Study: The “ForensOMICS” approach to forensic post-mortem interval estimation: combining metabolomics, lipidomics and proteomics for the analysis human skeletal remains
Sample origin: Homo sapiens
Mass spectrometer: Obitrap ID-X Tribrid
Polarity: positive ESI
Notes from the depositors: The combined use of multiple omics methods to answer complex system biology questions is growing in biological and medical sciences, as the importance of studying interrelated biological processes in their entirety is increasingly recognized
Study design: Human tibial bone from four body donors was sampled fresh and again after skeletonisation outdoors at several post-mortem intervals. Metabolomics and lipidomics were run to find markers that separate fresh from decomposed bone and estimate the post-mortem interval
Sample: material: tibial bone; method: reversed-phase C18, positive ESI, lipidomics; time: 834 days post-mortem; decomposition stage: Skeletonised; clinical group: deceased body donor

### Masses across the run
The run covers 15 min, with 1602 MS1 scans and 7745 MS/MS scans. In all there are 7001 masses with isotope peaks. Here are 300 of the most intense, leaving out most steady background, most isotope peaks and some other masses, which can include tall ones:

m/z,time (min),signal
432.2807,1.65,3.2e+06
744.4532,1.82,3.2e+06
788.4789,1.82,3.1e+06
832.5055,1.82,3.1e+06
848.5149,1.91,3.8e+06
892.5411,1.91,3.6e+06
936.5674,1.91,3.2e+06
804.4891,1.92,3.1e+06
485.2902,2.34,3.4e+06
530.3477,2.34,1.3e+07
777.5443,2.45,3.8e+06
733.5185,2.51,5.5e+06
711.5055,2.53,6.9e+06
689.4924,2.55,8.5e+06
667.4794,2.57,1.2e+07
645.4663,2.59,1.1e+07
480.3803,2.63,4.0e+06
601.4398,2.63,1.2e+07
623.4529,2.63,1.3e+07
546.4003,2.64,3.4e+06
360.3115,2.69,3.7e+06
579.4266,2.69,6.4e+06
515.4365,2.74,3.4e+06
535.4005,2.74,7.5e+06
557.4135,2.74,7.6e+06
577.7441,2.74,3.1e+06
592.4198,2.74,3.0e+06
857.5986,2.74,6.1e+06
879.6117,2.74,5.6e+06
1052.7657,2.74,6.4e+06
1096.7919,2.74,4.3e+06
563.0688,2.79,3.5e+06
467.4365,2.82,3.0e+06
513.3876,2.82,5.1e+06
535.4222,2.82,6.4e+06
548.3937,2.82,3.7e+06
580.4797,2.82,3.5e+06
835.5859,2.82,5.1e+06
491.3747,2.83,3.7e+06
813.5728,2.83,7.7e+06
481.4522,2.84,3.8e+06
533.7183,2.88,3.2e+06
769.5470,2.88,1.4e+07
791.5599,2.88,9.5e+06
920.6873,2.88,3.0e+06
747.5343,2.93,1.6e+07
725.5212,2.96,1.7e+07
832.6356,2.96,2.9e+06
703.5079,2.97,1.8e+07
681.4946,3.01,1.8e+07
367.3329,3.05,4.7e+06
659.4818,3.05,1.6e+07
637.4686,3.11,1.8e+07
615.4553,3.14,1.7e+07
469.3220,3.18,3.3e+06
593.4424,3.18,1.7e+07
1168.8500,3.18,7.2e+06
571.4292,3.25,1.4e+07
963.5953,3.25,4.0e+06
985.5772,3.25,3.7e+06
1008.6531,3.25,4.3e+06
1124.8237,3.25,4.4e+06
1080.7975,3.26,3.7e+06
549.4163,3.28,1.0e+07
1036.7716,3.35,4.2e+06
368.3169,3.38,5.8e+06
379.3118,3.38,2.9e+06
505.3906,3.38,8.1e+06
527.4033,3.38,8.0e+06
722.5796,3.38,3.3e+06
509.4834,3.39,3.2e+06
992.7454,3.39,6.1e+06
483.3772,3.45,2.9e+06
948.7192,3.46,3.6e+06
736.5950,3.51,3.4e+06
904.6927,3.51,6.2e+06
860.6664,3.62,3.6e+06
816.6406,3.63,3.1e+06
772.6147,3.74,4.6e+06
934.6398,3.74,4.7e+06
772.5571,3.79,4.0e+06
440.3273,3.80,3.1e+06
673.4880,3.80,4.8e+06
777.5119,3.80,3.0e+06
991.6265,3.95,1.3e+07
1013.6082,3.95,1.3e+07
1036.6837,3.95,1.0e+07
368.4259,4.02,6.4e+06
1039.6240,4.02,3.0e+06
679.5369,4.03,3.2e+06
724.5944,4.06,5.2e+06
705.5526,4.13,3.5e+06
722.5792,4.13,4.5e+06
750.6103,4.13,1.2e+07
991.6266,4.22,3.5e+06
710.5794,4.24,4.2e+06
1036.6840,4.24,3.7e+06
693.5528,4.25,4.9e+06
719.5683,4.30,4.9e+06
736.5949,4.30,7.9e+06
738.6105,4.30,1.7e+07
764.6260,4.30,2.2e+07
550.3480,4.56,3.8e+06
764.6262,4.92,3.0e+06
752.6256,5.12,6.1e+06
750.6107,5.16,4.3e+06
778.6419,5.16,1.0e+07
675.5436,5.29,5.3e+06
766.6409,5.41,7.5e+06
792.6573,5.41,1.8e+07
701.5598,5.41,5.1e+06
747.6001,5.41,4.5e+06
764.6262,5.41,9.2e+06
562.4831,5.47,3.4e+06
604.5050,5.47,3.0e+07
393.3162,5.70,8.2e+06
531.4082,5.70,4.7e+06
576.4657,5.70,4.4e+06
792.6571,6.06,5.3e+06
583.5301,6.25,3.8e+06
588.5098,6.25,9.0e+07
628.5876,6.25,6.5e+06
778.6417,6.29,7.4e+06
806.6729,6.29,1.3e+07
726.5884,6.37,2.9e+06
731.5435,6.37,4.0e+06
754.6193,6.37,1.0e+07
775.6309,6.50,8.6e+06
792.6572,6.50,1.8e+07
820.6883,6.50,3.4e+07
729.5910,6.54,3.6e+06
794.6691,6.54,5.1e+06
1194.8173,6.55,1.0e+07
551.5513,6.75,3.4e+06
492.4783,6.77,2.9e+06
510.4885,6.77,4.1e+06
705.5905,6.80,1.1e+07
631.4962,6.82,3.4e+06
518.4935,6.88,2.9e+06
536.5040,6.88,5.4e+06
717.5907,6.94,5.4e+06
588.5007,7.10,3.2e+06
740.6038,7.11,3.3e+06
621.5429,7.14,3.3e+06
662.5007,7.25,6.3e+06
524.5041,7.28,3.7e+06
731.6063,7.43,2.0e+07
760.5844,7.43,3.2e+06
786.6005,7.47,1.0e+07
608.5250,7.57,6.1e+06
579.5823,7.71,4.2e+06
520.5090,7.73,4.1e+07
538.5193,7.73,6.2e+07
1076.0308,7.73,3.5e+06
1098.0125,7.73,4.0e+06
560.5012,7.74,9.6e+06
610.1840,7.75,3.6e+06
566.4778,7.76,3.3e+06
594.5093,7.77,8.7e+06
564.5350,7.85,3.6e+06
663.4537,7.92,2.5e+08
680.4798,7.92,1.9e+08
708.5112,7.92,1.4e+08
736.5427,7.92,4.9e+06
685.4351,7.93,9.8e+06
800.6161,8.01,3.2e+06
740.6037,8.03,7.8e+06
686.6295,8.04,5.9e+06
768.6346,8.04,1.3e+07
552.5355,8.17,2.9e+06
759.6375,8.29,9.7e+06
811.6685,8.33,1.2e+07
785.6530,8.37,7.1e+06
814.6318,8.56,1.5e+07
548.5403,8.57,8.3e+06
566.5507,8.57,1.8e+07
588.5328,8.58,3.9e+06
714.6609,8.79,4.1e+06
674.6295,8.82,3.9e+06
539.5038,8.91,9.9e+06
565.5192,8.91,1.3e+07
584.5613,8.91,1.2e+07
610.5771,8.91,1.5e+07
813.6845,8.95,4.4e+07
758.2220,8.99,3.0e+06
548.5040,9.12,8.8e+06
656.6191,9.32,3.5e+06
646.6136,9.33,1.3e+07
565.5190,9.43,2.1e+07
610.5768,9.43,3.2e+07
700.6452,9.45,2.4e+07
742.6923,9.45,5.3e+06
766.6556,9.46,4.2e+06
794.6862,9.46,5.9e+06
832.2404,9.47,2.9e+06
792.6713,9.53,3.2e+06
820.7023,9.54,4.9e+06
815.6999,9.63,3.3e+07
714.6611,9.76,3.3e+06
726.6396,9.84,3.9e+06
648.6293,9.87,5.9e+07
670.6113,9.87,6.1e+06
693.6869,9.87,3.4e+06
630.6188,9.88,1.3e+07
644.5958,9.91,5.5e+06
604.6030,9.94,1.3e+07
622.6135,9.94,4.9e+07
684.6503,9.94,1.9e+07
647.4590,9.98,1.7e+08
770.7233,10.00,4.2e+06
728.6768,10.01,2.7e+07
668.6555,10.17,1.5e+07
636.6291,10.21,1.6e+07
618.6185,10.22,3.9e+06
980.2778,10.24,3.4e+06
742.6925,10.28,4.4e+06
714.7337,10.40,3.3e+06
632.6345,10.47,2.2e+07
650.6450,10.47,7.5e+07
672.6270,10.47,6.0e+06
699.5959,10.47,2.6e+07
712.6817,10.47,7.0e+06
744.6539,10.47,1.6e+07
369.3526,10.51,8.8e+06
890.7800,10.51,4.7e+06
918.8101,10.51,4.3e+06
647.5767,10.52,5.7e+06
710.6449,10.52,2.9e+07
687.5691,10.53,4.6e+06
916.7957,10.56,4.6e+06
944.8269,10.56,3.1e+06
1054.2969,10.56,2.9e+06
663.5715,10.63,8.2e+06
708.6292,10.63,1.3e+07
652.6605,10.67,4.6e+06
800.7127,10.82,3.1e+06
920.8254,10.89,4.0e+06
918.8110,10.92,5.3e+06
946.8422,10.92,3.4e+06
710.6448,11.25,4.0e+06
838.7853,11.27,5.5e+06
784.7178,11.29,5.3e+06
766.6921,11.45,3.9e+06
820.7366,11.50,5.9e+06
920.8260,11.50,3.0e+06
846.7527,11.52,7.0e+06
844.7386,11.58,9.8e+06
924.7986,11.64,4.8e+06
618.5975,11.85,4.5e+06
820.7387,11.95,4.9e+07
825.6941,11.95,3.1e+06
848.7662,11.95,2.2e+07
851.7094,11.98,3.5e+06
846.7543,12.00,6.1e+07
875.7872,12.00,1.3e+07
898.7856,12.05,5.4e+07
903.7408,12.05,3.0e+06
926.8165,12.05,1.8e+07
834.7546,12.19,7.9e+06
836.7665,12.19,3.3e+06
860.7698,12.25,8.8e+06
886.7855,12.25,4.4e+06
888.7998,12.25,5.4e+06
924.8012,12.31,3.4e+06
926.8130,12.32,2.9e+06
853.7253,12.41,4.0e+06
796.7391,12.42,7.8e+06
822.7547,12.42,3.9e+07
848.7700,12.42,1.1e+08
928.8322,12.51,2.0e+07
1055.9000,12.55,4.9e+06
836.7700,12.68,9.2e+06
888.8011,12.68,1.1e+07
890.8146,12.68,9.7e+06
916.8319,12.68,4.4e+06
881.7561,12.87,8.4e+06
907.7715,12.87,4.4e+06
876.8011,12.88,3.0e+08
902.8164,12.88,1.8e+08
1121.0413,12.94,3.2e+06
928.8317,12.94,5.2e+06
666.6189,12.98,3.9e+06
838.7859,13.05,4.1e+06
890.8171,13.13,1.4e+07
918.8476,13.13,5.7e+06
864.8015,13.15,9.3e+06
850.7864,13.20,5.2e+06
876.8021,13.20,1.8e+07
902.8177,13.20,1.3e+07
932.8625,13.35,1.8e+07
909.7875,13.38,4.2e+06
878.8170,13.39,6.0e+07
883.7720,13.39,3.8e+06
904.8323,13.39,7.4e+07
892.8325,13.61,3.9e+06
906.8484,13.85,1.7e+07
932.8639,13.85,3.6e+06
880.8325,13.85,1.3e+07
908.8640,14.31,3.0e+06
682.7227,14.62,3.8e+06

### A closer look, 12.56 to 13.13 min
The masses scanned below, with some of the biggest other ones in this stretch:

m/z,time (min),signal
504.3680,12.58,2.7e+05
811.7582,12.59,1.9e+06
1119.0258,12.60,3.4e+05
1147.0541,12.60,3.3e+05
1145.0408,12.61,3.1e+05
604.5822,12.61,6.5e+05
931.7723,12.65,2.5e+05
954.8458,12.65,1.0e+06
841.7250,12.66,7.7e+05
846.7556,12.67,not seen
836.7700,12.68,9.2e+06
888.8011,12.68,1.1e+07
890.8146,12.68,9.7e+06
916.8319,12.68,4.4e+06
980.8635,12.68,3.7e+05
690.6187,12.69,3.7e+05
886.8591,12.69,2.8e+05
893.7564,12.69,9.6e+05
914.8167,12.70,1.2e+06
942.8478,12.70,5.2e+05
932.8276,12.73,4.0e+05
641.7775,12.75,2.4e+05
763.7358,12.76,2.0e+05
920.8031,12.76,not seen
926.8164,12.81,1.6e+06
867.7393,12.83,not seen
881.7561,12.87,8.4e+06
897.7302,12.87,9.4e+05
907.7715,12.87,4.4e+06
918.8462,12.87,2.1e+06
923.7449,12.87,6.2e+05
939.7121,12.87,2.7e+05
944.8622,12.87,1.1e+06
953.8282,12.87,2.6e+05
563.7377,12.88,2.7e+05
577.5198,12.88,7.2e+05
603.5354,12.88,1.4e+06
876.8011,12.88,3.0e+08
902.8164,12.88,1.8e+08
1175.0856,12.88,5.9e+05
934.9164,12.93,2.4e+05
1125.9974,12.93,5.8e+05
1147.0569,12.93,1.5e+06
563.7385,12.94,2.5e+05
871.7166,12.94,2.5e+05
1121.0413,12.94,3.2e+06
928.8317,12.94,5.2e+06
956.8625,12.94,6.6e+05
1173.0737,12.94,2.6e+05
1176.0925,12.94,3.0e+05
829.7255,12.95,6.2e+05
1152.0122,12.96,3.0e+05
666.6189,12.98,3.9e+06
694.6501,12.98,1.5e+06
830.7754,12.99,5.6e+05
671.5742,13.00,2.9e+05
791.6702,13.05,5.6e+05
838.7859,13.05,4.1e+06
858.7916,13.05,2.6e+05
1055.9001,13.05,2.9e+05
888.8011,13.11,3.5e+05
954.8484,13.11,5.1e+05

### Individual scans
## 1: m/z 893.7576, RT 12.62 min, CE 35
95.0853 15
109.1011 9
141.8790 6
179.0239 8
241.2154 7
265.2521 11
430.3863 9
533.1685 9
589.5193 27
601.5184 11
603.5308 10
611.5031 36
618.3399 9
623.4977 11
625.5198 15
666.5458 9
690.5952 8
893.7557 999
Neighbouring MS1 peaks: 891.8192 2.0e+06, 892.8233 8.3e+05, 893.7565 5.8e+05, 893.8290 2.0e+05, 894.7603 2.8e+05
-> Tentative composition C56H102NaO6+.
Peak formulas, by exact mass:
  893.7557: C56H102NaO6+ precursor
  625.5198: C41H69O4+
  623.4977: C39H68NaO4+
  611.5031: C40H67O4+
  603.5308: C37H72NaO4+
  589.5193: C38H69O4+
  265.2521: C18H33O+
  241.2154: C15H29O2+
  109.1011: C8H13+
  95.0853: C7H11+

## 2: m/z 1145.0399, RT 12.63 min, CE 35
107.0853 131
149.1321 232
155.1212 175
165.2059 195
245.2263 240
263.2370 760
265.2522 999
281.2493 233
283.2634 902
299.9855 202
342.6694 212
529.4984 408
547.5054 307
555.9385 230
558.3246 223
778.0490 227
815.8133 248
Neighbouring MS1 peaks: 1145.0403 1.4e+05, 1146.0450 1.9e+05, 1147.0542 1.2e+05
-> Low-mass fragments fit 149.1321 C11H17+, 107.0853 C8H11+.

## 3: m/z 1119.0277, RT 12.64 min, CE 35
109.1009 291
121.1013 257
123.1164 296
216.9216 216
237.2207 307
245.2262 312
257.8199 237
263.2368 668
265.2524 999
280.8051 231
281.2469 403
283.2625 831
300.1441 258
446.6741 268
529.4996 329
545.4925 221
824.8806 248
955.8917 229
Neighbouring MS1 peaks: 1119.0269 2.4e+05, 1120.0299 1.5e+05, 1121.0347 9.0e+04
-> Low-mass fragments fit 123.1164 C9H15+, 121.1013 C9H13+, 109.1009 C8H13+.

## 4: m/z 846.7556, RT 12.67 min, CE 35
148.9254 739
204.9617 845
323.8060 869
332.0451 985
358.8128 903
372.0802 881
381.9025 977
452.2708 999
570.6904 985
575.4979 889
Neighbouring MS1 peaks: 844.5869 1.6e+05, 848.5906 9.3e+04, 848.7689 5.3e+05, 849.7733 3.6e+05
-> Tentative composition C53H100NO6+.

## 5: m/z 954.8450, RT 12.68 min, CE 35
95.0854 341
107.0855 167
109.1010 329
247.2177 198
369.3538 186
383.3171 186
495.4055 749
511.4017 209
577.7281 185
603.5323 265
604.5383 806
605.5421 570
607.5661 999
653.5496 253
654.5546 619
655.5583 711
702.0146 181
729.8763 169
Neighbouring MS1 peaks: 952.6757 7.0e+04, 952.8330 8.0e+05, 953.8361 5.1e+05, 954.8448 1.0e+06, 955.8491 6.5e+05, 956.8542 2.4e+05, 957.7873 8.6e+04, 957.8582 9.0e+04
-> Ion formula C61H112NO6+; adduct and structure open. Estimated probability 0.92.
Peak formulas, by exact mass:
  654.5546: C43H74O4+•
  653.5496: C43H73O4+
  607.5661: C39H75O4+
  603.5323: C39H71O4+
  511.4017: C33H53NO3+•
  495.4055: C30H55O5+
  383.3171: C26H41NO+•
  109.1010: C8H13+
  107.0855: C8H11+
  95.0854: C7H11+

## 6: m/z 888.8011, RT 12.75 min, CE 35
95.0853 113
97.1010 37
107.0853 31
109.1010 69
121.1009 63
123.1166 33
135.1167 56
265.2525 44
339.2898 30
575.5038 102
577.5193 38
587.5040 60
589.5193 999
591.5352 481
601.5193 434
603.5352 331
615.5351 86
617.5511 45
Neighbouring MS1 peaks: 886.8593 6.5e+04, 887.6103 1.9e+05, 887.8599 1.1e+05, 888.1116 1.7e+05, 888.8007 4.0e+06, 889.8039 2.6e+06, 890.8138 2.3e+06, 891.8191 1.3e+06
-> Lipid: TG 53:3 (C56H102O6, [M+NH4]+).
Peak formulas, by exact mass:
  617.5511: C40H73O4+
  615.5351: C40H71O4+
  603.5352: C39H71O4+
  601.5193: C39H69O4+
  591.5352: C38H71O4+
  589.5193: C38H69O4+
  587.5040: C38H67O4+
  575.5038: C37H67O4+
  265.2525: C18H33O+
  135.1167: C10H15+
  121.1009: C9H13+
  109.1010: C8H13+
  95.0853: C7H11+

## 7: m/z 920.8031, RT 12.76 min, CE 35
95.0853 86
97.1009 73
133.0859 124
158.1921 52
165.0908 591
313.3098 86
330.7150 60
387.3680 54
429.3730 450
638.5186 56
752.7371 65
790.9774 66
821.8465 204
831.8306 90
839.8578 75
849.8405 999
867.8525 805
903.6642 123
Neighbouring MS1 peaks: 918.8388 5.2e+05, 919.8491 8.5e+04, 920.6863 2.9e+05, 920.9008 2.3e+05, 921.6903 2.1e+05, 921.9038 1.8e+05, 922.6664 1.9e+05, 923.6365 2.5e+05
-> Low-mass fragments fit 97.1009 C7H13+, 95.0853 C7H11+.

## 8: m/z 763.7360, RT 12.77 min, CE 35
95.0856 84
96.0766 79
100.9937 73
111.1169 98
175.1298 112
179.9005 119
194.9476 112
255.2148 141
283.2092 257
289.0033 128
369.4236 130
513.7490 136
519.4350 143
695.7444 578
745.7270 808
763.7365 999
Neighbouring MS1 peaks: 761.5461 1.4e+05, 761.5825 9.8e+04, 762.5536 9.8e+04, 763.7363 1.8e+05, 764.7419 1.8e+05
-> Low-mass fragments fit 111.1169 C8H15+, 95.0856 C7H11+.

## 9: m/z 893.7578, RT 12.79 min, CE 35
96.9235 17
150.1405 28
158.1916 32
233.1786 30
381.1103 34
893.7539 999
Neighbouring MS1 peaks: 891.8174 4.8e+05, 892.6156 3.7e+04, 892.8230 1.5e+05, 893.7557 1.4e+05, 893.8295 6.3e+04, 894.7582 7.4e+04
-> Appears at about the same time as scan 6, and the two masses fit one molecule, C56H102O6, as [M+NH4]+ there and [M+Na]+ here. So this ion is probably C56H102NaO6+.

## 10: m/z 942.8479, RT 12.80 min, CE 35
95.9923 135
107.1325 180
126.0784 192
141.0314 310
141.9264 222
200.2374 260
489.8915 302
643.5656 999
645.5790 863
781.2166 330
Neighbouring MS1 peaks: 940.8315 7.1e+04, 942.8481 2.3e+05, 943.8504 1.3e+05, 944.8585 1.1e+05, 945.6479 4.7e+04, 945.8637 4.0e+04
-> Tentative composition C60H112NO6+. Estimated probability 0.90. Class: Glycerolipids.
Peak formulas, by exact mass:
  645.5790: C42H77O4+
  643.5656: C42H75O4+
  200.2374: C13H30N+

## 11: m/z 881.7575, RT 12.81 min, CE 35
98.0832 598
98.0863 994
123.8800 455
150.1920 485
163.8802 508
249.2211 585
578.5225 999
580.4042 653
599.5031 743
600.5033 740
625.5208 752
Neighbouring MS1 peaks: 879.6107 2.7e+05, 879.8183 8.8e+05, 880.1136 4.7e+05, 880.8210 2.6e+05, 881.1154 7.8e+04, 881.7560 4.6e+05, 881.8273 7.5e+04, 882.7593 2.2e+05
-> Ion formula C55H102NaO6+; adduct and structure open. This ion alone may not settle the call.

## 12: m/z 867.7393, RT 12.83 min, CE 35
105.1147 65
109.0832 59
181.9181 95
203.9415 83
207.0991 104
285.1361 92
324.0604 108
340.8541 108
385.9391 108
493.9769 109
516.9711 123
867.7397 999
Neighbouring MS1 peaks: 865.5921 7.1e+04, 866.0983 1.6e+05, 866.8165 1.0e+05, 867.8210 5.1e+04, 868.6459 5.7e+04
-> Tentative composition C54H100NaO6+. This scan alone may not settle the call.

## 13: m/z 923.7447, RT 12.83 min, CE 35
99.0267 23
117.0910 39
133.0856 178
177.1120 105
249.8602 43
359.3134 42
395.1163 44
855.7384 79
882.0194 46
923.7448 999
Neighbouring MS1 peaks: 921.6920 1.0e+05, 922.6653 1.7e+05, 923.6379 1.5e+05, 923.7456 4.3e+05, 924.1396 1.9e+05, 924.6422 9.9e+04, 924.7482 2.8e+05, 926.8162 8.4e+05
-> Tentative composition C57H104KO6+.
Peak formulas, by exact mass:
  923.7448: C57H104KO6+ precursor
  117.0910: C6H13O2+

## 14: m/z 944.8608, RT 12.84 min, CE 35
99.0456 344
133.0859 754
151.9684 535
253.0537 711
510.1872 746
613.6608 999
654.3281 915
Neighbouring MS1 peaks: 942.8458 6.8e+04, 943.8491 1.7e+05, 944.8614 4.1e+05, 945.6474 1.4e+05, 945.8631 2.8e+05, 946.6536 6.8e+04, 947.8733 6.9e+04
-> Ion formula C60H114NO6+; adduct and structure open. This scan alone may not settle the call.

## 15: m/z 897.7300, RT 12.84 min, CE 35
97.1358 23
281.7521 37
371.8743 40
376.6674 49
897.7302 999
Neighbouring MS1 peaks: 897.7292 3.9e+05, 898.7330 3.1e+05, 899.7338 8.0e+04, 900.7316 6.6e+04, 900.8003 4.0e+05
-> Appears at about the same time as scan 11, and the two masses fit one molecule, C55H102O6, as [M+Na]+ there and [M+K]+ here. That would make the ion C55H102KO6+.

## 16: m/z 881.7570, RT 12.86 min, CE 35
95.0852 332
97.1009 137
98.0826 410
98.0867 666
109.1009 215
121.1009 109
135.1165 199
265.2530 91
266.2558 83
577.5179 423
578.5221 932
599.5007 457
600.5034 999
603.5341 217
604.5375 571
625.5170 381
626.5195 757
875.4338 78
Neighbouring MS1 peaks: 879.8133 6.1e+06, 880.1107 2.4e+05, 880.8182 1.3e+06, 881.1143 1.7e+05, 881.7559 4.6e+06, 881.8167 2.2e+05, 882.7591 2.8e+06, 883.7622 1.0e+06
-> Tentative composition C55H102NaO6+. Estimated probability 0.73. Class: Glycerolipids.
Peak formulas, by exact mass:
  625.5170: C39H70NaO4+
  603.5341: C39H71O4+
  265.2530: C18H33O+
  135.1165: C10H15+
  121.1009: C9H13+
  109.1009: C8H13+
  97.1009: C7H13+
  95.0852: C7H11+

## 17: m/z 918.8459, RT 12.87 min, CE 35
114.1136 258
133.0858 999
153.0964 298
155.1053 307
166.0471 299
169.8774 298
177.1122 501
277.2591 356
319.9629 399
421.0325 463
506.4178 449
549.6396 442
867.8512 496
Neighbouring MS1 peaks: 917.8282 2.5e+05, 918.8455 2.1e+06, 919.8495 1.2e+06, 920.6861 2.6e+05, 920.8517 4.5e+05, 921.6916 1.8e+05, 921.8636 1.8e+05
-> Tentative composition C58H112NO6+. This scan alone may not settle the call.

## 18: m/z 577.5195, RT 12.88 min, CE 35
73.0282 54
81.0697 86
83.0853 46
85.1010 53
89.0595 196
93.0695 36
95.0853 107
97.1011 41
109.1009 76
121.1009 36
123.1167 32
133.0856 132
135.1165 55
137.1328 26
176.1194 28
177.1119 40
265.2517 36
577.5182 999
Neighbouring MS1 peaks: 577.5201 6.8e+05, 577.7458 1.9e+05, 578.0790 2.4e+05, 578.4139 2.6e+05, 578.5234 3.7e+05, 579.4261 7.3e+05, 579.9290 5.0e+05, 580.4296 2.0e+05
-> Elutes with scan 16, whose fragments include this mass, so it may be a piece formed before the scan. Without that clue: Ion formula C37H69O4+; adduct and structure open. Estimated probability 0.99. Class: Glycerolipids.
Peak formulas, by exact mass:
  577.5182: C37H69O4+ precursor
  265.2517: C18H33O+
  176.1194: C12H16O+•
  137.1328: C10H17+
  135.1165: C10H15+
  123.1167: C9H15+
  121.1009: C9H13+
  109.1009: C8H13+
  97.1011: C7H13+
  95.0853: C7H11+
  93.0695: C7H9+
  85.1010: C6H13+
  83.0853: C6H11+
  81.0697: C6H9+
  73.0282: C3H5O2+

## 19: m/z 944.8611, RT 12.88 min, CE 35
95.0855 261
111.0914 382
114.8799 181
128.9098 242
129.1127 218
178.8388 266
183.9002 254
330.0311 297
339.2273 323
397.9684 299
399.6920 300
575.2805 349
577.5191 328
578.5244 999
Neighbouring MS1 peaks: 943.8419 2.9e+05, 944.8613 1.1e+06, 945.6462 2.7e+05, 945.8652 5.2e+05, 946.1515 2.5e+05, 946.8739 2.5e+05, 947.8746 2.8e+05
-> Ion formula C60H114NO6+; adduct and structure open. This scan alone may not settle the call.

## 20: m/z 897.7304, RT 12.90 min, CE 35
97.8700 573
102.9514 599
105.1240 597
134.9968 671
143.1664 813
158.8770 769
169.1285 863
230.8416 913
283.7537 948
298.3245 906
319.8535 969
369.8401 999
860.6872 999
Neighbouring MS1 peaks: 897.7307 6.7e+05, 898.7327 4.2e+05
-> Elutes with scan 11, and together they fit one molecule, C55H102O6, as [M+Na]+ there and [M+K]+ here. So this ion is probably C55H102KO6+.

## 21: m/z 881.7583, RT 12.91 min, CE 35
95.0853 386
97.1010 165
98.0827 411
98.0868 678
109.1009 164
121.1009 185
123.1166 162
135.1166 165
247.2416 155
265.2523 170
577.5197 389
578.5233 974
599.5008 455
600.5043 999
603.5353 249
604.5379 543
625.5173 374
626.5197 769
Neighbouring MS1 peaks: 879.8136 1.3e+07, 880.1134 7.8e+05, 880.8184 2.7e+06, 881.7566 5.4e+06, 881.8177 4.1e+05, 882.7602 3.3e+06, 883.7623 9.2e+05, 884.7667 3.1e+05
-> Tentative composition C55H102NaO6+. Estimated probability 0.73. Class: Glycerolipids.
Peak formulas, by exact mass:
  625.5173: C39H70NaO4+
  603.5353: C39H71O4+
  577.5197: C37H69O4+
  265.2523: C18H33O+
  247.2416: C18H31+
  135.1166: C10H15+
  123.1166: C9H15+
  121.1009: C9H13+
  109.1009: C8H13+
  97.1010: C7H13+
  95.0853: C7H11+

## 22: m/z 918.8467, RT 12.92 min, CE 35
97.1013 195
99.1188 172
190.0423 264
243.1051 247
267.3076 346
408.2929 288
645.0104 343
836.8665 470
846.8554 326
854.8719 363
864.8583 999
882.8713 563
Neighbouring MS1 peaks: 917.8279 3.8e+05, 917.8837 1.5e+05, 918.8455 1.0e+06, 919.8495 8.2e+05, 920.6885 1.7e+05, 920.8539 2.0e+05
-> Tentative composition C58H112NO6+.

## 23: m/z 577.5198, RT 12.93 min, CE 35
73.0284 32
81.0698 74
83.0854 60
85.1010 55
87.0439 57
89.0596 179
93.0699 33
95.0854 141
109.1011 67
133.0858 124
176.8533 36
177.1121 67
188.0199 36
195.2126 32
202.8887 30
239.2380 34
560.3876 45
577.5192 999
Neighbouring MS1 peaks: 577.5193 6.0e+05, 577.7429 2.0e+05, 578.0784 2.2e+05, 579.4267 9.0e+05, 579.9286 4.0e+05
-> Comes out with scan 16, whose fragments include this mass, so it may be a piece broken off in the ion source. Without that clue: Likely formula C37H70O5 ([M+H-H2O]+, ion C37H69O4+). Estimated probability 0.72.
Peak formulas, by exact mass:
  577.5192: C37H69O4+ precursor
  109.1011: C8H13+
  95.0854: C7H11+
  93.0699: C7H9+
  87.0439: C4H7O2+
  85.1010: C6H13+
  83.0854: C6H11+
  81.0698: C6H9+
  73.0284: C3H5O2+

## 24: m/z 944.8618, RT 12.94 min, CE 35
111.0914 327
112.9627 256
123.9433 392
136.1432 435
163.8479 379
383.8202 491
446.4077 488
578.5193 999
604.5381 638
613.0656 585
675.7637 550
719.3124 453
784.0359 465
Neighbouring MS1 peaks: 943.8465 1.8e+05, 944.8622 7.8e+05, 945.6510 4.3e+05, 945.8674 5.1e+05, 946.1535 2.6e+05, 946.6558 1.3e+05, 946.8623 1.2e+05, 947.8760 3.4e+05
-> Tentative composition C60H114NO6+. This scan alone may not settle the call.

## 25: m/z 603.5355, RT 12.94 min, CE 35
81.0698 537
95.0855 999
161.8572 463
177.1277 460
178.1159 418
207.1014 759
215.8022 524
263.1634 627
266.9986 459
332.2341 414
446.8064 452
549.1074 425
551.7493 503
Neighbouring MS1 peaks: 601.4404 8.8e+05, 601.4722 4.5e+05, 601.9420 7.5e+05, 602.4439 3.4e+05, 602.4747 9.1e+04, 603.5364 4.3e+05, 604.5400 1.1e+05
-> Appears at about the same time as scan 16, which has this ion among its fragments, so it may be a piece broken off in the ion source. Without that clue: Tentative composition C39H71O4+. Estimated probability 0.51.
Peak formulas, by exact mass:
  332.2341: C21H32O3+•
  263.1634: C16H23O3+
  207.1014: C12H15O3+
  177.1277: C12H17O+
  95.0855: C7H11+
  81.0698: C6H9+

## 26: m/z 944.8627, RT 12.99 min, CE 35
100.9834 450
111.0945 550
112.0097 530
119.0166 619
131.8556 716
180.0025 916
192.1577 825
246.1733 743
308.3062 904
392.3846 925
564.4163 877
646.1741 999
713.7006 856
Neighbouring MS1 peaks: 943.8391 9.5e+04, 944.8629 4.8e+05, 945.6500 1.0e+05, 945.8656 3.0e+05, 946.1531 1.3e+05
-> Tentative composition C60H114NO6+. Some main peaks are unassigned, so the spectrum may be mixed.

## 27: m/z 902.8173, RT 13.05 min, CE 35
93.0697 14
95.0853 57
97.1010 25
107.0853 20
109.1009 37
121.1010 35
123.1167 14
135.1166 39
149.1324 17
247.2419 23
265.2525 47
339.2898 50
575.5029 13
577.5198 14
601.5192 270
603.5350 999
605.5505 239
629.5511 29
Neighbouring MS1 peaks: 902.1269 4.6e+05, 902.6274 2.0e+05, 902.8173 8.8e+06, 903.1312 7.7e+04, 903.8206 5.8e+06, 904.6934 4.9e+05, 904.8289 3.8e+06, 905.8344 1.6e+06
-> This mass peaks at the same time as that of scan 13, and the two masses fit one molecule, C57H104O6, as [M+K]+ there and [M+NH4]+ here. Level 3: TG 54:3 | C57H104O6 | [M+NH4]+. Sum composition; the individual chains are not resolved.
Peak formulas, by exact mass:
  605.5505: C39H73O4+
  603.5350: C39H71O4+
  601.5192: C39H69O4+
  339.2898: C21H39O3+
  265.2525: C18H33O+
  95.0853: C7H11+

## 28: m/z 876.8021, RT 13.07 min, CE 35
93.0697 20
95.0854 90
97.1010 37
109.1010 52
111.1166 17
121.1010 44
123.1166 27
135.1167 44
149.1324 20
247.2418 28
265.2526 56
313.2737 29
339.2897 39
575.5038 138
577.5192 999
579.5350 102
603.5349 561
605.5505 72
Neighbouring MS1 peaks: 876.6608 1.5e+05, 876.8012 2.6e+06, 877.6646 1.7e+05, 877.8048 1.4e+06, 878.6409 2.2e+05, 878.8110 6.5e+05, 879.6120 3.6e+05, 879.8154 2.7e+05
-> This mass peaks at the same time as that of scan 11, and together they fit one molecule, C55H102O6, as [M+Na]+ there and [M+NH4]+ here. triacylglycerol; TG 52:2; C55H102O6; [M+NH4]+. Only the total of carbons and double bonds is known.
Peak formulas, by exact mass:
  605.5505: C39H73O4+
  603.5349: C39H71O4+
  579.5350: C37H71O4+
  577.5192: C37H69O4+
  575.5038: C37H67O4+
  265.2526: C18H33O+
  135.1167: C10H15+
  121.1010: C9H13+
  109.1010: C8H13+
  95.0854: C7H11+

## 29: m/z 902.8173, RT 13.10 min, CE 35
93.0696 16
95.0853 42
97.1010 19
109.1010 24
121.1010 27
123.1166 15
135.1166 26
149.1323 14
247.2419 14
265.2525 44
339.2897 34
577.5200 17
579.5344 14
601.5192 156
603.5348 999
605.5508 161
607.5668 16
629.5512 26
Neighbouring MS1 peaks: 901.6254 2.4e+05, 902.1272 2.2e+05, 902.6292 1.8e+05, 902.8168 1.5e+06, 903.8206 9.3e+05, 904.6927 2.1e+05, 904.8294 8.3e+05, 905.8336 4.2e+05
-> This mass peaks at the same time as that of scan 13, and the two masses fit one molecule, C57H104O6, as [M+K]+ there and [M+NH4]+ here. triacylglycerol; TG 54:3; C57H104O6; [M+NH4]+.
Peak formulas, by exact mass:
  605.5508: C39H73O4+
  603.5348: C39H71O4+
  601.5192: C39H69O4+
  265.2525: C18H33O+
  95.0853: C7H11+

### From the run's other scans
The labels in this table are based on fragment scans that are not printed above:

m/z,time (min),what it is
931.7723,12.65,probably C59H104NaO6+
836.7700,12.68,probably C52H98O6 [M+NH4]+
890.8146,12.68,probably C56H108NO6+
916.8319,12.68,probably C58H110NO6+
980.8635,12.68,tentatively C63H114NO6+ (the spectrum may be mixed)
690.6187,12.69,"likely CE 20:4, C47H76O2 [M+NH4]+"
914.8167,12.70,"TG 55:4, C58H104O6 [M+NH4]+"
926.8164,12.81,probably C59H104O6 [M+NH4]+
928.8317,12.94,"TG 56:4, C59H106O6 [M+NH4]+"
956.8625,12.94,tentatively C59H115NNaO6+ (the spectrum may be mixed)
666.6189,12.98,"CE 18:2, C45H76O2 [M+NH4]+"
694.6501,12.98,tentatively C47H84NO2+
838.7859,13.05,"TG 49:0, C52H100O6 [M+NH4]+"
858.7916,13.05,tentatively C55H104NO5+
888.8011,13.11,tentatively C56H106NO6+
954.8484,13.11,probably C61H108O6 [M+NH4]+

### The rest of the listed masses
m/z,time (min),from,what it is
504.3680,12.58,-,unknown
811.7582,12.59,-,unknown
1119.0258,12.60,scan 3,unknown
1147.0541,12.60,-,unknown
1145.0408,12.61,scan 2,unknown
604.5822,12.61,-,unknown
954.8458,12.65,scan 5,C61H112NO6+
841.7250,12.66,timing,probably [M+Na]+ of the molecule that gives 836.7700 (C52H98O6)
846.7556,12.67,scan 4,"tentatively C53H100NO6+ (not in the survey scan, so doubtful)"
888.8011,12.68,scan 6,"TG 53:3, C56H102O6 [M+NH4]+"
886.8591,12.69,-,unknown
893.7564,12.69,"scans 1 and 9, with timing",probably [M+Na]+ of the molecule that gives 888.8011 (TG 53:3)
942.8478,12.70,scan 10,tentatively C60H112NO6+
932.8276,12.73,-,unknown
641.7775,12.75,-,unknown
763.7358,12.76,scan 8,unknown
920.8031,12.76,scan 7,unknown
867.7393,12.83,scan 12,"tentatively C54H100NaO6+ (not in the survey scan, so doubtful)"
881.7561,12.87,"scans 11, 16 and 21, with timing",probably [M+Na]+ of the molecule that gives 876.8011 (TG 52:2)
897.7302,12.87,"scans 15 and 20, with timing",probably [M+K]+ of the molecule that gives 876.8011 (TG 52:2)
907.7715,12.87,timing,probably [M+Na]+ of the molecule that gives 902.8164 (TG 54:3)
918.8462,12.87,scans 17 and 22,tentatively C58H112NO6+
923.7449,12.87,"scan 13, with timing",probably [M+K]+ of the molecule that gives 902.8164 (TG 54:3)
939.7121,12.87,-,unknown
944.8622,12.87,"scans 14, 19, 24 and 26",probably C60H114NO6+
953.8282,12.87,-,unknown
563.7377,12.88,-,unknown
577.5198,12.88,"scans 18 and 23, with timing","C37H69O4+, probably an in-source fragment of the molecule that gives 876.8011 (TG 52:2)"
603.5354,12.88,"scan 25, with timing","C39H71O4+, probably an in-source fragment of the molecule that gives 876.8011 (TG 52:2)"
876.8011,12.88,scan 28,"TG 52:2, C55H102O6 [M+NH4]+"
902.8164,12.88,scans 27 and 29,"TG 54:3, C57H104O6 [M+NH4]+"
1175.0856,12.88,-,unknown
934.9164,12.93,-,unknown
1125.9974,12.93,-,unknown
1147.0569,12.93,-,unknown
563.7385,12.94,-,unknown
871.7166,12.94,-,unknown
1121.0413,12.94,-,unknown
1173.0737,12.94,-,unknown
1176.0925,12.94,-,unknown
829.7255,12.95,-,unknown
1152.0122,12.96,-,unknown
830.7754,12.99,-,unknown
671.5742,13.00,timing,probably [M+Na]+ of the molecule that gives 666.6189 (CE 18:2)
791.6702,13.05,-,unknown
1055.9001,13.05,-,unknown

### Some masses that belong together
- At 12.68 min, 2 masses probably come from one molecule, TG 53:3 (C56H102O6): 888.8011 [M+NH4]+ and 893.7564 [M+Na]+.
- At 12.68 min, 2 masses probably come from one molecule, C52H98O6: 836.7700 [M+NH4]+ and 841.7250 [M+Na]+.
- At 12.88 min, 5 masses probably come from one molecule, TG 52:2 (C55H102O6): 876.8011 [M+NH4]+, 881.7561 [M+Na]+, 897.7302 [M+K]+, 577.5198 fragment and 603.5354 fragment.
- At 12.88 min, 3 masses probably come from one molecule, TG 54:3 (C57H104O6): 902.8164 [M+NH4]+, 907.7715 [M+Na]+ and 923.7449 [M+K]+.
- At 12.98 min, 2 masses probably come from one molecule, CE 18:2 (C45H76O2): 666.6189 [M+NH4]+ and 671.5742 [M+Na]+.